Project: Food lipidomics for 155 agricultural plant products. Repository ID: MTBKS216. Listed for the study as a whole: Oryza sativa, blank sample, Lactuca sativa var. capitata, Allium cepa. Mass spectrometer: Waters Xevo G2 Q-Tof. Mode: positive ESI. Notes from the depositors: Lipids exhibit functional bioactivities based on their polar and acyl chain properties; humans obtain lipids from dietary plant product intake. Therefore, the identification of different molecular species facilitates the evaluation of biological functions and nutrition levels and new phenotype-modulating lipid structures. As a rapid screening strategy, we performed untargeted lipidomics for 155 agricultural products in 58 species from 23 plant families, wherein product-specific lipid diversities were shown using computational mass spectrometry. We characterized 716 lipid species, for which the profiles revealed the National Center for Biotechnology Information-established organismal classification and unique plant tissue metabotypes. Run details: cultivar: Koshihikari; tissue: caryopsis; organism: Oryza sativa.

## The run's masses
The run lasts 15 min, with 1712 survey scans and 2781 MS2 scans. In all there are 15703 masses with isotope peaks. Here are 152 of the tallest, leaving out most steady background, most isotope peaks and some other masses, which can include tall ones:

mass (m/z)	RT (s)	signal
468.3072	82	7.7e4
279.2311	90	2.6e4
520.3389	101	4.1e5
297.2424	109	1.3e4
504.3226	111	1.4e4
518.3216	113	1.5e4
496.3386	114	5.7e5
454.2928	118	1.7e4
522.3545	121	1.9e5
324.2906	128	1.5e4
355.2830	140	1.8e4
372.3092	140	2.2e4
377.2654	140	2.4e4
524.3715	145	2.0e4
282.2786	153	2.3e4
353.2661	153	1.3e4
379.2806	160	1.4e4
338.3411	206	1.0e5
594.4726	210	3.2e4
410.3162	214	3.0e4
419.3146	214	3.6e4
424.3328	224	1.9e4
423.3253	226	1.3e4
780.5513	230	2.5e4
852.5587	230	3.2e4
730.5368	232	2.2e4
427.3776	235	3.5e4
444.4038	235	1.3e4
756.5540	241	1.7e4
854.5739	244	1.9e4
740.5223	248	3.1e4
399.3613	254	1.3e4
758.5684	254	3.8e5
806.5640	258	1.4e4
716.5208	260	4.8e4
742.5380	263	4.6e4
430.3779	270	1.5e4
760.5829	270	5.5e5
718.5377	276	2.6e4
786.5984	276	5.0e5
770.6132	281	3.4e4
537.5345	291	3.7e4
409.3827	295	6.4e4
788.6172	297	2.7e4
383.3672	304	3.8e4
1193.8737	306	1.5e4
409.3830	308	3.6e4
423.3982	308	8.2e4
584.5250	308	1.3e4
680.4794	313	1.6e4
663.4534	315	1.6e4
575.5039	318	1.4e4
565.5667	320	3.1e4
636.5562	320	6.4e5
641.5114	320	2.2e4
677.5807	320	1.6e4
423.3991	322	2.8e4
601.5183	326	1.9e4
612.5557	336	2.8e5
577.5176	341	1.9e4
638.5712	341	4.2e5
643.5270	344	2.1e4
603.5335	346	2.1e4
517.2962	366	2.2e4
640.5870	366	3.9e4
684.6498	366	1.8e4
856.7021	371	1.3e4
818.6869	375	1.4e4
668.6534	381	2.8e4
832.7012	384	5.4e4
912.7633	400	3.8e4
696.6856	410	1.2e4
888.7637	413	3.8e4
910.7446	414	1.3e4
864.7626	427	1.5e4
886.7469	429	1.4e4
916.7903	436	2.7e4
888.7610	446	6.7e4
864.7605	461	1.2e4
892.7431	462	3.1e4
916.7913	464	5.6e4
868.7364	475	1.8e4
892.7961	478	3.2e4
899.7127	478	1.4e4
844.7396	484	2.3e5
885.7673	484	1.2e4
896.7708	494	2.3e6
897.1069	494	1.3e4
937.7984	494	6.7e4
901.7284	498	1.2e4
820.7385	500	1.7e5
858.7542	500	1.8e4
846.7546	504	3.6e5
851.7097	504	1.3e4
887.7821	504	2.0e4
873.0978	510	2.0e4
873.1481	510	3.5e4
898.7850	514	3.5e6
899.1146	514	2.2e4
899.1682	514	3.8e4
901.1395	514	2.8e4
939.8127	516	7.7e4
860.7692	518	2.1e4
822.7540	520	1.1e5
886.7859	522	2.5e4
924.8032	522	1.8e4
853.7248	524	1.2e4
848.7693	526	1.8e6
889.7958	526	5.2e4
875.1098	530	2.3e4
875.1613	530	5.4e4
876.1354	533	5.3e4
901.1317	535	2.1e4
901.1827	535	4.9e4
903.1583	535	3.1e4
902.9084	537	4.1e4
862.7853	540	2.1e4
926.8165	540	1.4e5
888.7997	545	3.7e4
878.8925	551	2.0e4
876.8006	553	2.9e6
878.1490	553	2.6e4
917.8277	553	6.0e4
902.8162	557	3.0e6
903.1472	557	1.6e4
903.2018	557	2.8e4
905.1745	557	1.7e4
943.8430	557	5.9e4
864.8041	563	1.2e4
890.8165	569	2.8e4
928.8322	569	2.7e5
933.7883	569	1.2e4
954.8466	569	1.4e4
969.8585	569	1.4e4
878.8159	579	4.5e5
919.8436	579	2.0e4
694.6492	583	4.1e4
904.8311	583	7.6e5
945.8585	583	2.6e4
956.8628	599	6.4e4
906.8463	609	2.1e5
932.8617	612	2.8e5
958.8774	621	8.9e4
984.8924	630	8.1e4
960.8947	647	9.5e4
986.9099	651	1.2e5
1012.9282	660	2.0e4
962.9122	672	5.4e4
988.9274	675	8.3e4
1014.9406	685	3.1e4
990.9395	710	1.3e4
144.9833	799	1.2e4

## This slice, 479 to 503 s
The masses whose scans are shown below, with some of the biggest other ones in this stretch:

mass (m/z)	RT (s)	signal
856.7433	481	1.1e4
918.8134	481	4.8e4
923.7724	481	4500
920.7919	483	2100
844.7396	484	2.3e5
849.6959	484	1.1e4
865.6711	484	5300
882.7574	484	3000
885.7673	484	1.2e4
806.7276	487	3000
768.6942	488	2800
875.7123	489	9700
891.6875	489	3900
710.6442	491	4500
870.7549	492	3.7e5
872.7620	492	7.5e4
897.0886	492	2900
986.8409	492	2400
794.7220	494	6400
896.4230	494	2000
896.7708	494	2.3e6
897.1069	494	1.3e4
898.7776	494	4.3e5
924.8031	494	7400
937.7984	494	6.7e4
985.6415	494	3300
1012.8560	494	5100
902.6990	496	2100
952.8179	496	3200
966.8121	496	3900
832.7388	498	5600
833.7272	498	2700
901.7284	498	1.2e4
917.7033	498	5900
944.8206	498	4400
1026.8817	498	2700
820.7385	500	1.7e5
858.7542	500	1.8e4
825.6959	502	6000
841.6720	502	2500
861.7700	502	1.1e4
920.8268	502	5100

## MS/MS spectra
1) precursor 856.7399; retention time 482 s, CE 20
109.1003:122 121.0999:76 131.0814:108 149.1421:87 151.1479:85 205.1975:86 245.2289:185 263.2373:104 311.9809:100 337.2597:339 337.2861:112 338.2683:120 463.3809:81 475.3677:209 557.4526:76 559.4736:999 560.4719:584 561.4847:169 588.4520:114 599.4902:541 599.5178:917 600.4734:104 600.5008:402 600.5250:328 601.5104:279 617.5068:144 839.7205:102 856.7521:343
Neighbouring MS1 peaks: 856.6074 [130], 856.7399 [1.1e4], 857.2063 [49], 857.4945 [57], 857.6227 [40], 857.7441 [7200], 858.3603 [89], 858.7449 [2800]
Tentative composition C54H98NO6+. Estimated probability 0.84.
Assigned peaks: 600.5008: C38H66NO4+; 600.4734: C38H64O5+•; 599.4902: C38H65NO4+•; 561.4847: C36H65O4+; 559.4736: C36H63O4+; 475.3677: C29H49NO4+•; 338.2683: C20H36NO3+; 337.2597: C17H37O6+; 263.2373: C18H31O+; 151.1479: C11H19+; 109.1003: C8H13+

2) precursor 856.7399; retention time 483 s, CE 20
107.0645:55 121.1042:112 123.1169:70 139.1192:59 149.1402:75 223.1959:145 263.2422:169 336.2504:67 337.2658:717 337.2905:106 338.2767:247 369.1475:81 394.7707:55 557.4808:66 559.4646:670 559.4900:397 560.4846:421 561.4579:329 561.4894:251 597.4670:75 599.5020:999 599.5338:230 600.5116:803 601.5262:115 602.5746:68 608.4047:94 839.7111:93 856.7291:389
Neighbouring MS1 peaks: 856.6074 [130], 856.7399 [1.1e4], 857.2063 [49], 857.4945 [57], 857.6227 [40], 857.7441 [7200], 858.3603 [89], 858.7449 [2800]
Tentative composition C54H98NO6+. This scan alone may not settle the call.

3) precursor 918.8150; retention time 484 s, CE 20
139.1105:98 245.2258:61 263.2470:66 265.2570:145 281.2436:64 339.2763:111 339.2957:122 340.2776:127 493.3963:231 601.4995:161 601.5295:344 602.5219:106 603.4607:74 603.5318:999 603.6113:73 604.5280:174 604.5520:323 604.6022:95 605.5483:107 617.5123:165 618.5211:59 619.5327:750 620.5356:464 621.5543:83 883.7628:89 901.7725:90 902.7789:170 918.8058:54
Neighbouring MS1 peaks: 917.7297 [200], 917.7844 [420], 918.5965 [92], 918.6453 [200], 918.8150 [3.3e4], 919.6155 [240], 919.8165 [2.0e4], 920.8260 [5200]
Tentative composition C57H108NO7+. Estimated probability 0.76. Likely class: Glycerolipids.
Assigned peaks: 918.8058: C57H108NO7+ precursor; 902.7789: C56H104NO7+; 620.5356: C39H72O5+•; 619.5327: C39H71O5+; 617.5123: C39H69O5+; 605.5483: C39H73O4+; 604.6022: C40H78NO2+; 604.5520: C35H74NO6+; 604.5280: C38H70NO4+; 603.5318: C39H71O4+; 340.2776: C24H36O+•; 245.2258: C18H29+

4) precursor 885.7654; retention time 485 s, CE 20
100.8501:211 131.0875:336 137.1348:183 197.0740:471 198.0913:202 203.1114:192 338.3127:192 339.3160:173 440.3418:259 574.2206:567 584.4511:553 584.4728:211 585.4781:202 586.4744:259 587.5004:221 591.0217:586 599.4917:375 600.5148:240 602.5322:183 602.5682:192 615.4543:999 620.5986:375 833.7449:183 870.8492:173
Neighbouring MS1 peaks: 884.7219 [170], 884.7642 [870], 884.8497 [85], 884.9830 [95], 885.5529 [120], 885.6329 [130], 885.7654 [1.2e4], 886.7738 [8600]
The ion is C55H101N2O6+. Another ion of the same compound would help confirm this.

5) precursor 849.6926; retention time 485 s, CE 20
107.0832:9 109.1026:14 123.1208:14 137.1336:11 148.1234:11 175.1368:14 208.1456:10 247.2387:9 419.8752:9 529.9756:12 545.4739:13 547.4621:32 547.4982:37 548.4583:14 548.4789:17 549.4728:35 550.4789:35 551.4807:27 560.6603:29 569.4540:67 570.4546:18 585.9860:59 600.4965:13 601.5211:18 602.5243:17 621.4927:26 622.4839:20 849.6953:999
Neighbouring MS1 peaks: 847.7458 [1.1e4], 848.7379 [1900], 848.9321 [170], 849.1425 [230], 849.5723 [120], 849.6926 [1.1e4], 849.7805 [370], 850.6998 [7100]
The ion is C53H94NaO6+. Another ion of the same compound would help confirm this.

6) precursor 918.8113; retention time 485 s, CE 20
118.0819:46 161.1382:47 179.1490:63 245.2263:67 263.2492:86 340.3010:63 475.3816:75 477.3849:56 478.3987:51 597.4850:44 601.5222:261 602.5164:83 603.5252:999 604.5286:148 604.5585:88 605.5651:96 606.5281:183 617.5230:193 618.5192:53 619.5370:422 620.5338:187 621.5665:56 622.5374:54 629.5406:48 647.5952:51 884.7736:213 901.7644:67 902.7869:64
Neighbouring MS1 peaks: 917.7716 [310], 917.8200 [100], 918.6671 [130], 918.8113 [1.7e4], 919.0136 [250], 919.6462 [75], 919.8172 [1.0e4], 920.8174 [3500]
Tentative composition C57H108NO7+. Estimated probability 0.76. Likely class: Glycerolipids.
Assigned peaks: 884.7736: C56H102NO6+; 647.5952: C42H79O4+; 606.5281: C34H72NO7+; 603.5252: C38H69NO4+•; 602.5164: C38H68NO4+; 601.5222: C39H69O4+; 340.3010: C24H38N+; 245.2263: C18H29+

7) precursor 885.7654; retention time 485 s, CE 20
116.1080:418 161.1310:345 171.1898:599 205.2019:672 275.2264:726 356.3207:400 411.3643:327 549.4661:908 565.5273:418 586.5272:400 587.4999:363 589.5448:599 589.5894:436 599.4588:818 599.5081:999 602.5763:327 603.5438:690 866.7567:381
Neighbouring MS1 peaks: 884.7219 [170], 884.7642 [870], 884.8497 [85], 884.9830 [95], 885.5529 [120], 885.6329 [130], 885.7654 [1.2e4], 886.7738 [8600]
The ion is C55H101N2O6+. Another ion of the same compound would help confirm this.

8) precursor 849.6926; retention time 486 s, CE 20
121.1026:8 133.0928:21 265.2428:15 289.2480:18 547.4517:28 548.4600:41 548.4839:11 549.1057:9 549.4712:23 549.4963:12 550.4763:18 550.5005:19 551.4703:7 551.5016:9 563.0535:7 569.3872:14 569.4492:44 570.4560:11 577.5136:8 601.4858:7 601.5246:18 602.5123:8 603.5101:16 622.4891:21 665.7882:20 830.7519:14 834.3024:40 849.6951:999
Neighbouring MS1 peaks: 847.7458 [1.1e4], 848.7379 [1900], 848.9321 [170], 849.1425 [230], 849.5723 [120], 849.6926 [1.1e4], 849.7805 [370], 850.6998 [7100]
The ion is C53H94NaO6+. Another ion of the same compound would help confirm this.

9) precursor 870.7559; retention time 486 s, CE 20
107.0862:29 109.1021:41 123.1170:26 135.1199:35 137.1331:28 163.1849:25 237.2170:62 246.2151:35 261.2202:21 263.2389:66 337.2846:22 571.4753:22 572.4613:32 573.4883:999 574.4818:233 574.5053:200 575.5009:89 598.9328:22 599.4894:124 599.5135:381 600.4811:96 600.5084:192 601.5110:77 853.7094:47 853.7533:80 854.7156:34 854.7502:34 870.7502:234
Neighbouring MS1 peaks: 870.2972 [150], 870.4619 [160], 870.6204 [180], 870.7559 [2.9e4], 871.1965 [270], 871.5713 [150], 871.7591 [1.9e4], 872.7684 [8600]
The ion is C55H100NO6+. Estimated probability 0.96. Likely class: Glycerolipids. This scan alone may not settle the call.
Assigned peaks: 870.7502: C55H100NO6+ precursor; 600.5084: C39H68O4+•; 599.4894: C38H65NO4+•; 575.5009: C37H67O4+; 574.5053: C33H68NO6+; 574.4818: C36H64NO4+; 573.4883: C37H65O4+; 109.1021: C8H13+

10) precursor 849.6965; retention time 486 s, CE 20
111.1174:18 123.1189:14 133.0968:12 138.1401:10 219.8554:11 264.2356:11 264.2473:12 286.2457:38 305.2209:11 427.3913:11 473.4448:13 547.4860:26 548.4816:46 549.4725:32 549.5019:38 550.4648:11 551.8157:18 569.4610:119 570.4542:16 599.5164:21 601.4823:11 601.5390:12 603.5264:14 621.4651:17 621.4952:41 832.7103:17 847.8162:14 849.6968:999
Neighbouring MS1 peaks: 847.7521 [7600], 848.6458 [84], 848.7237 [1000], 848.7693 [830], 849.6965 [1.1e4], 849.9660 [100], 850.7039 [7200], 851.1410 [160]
The ion is C53H94NaO6+. Another ion of the same compound would help confirm this.

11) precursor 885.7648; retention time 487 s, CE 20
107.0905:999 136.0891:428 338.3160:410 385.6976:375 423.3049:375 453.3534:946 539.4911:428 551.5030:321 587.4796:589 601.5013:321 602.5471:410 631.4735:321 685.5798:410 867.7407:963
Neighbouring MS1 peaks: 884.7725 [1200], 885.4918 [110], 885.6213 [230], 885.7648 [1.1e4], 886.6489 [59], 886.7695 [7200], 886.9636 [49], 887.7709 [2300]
The ion is C55H101N2O6+. Another ion of the same compound would help confirm this. Estimated probability 0.90.
Assigned peaks: 685.5798: C44H77O5+; 587.4796: C36H63N2O4+; 551.5030: C35H67O4+; 453.3534: C34H45+; 423.3049: C32H39+; 136.0891: C9H12O+•

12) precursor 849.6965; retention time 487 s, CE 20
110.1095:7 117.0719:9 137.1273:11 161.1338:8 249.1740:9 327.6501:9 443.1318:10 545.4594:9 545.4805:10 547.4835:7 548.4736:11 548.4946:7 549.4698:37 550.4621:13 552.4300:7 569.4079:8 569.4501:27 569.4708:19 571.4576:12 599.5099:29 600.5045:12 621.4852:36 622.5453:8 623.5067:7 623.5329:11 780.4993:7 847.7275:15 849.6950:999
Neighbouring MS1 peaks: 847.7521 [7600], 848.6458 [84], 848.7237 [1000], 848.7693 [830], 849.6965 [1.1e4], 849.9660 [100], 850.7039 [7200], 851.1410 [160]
The ion is C53H94NaO6+. Another ion of the same compound would help confirm this.

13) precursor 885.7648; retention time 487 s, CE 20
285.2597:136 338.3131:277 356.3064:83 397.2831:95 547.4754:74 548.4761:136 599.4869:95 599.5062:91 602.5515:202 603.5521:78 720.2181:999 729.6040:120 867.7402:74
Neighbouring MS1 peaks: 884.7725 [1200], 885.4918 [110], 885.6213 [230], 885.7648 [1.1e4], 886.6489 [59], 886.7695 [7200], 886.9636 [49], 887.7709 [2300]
The ion is C55H101N2O6+. Another ion of the same compound would help confirm this. Much of the strong signal is not assigned to this ion.

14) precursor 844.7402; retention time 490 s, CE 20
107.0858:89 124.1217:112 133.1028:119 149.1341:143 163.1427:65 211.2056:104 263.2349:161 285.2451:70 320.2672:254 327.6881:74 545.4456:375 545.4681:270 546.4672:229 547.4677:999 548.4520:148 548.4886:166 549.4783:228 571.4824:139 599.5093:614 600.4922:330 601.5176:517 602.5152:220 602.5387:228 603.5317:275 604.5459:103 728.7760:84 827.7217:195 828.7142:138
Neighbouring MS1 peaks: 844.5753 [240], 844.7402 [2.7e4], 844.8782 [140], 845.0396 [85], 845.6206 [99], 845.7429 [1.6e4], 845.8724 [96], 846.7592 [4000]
Elutes with scan 5, and together they fit one molecule, C53H94O6, as [M+Na]+ there and [M+NH4]+ here. So this ion is probably C53H98NO6+.

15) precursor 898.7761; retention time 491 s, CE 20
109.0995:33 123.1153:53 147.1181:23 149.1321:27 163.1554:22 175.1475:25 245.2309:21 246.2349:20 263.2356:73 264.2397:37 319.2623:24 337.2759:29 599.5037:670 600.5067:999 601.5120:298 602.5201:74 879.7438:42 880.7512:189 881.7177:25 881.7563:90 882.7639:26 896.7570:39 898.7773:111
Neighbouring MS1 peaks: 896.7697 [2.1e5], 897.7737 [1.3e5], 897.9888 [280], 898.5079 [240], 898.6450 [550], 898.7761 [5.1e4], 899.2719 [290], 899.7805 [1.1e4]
The ion is C57H102NO6+. What was isolated is the M+2 isotope of that ion.

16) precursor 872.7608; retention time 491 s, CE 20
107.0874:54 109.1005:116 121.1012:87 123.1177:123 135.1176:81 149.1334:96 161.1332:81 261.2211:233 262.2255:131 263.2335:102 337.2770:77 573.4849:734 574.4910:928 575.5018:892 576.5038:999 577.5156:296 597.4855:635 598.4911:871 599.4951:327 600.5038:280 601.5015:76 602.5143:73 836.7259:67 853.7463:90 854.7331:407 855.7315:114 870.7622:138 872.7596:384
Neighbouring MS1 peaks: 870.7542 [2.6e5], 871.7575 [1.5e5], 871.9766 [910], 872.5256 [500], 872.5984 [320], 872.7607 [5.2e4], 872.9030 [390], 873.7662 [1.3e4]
The ion is C55H100NO6+. What was isolated is the M+2 isotope of that ion.

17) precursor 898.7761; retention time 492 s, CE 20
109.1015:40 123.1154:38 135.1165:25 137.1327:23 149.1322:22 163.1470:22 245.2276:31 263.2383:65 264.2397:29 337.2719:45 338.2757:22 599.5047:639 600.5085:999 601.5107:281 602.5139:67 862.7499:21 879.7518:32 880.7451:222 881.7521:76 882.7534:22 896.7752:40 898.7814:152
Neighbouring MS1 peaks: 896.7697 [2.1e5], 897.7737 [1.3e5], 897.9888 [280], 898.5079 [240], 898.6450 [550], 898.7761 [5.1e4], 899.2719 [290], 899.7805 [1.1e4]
Tentative composition C57H102NO6+.

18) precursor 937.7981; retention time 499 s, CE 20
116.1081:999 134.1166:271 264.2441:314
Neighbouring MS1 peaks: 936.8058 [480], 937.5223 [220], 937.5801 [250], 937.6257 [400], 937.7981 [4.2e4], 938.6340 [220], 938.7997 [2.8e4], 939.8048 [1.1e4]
Tentative composition C59H105N2O6+. Another ion of the same compound would help confirm this.

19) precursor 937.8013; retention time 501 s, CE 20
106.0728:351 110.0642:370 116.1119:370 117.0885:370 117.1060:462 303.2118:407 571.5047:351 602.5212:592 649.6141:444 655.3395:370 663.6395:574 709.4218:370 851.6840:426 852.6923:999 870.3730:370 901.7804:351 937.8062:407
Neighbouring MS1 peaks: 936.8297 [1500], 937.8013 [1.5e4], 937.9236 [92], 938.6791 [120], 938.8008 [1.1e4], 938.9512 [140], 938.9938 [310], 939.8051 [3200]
Tentative composition C59H105N2O6+. Another ion of the same compound would help confirm this. Estimated probability 0.77.
Assigned peaks: 937.8062: C59H105N2O6+ precursor; 901.7804: C59H101N2O4+; 852.6923: C53H92N2O6+•; 851.6840: C53H91N2O6+; 663.6395: C42H83N2O3+; 649.6141: C42H81O4+; 571.5047: C33H67N2O5+; 303.2118: C23H27+

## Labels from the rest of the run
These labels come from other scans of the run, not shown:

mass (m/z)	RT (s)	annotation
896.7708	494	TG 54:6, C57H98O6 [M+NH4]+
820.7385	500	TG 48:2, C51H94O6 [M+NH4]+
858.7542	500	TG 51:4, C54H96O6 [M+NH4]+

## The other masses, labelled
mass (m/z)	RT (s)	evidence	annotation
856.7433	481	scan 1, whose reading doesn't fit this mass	not assigned
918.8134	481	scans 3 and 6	tentatively C57H108NO7+
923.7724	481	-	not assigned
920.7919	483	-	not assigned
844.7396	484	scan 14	probably C53H98NO6+, which with 849.6959 and 865.6711 fits [M+NH4]+ of C53H94O6
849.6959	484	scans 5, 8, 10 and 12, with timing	probably [M+Na]+ of the molecule that gives 844.7396 (C53H94O6)
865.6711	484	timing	probably [M+K]+ of the molecule that gives 844.7396 (C53H94O6)
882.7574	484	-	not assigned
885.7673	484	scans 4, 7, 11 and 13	probably C55H101N2O6+
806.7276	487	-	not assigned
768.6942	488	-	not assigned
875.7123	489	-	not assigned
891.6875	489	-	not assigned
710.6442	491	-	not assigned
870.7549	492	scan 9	probably C55H100NO6+
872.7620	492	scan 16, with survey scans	probably an isotope peak of 870.7549
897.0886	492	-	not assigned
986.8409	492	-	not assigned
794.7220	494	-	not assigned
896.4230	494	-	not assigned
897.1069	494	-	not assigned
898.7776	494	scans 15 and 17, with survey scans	probably an isotope peak of 896.7708
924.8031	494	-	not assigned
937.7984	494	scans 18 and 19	tentatively C59H105N2O6+
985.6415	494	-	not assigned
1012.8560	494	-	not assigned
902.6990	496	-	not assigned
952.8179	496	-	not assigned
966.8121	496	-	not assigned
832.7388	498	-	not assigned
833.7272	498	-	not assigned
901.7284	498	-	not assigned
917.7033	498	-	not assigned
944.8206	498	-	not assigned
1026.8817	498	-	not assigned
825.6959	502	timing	probably [M+Na]+ of the molecule that gives 820.7385 (TG 48:2)
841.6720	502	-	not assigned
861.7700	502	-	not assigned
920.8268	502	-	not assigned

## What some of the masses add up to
- At 484 s, 3 masses probably come from one molecule, C53H94O6: 844.7396 [M+NH4]+, 849.6959 [M+Na]+ and 865.6711 [M+K]+.
- At 500 s, 2 masses probably come from one molecule, TG 48:2 (C51H94O6): 820.7385 [M+NH4]+ and 825.6959 [M+Na]+.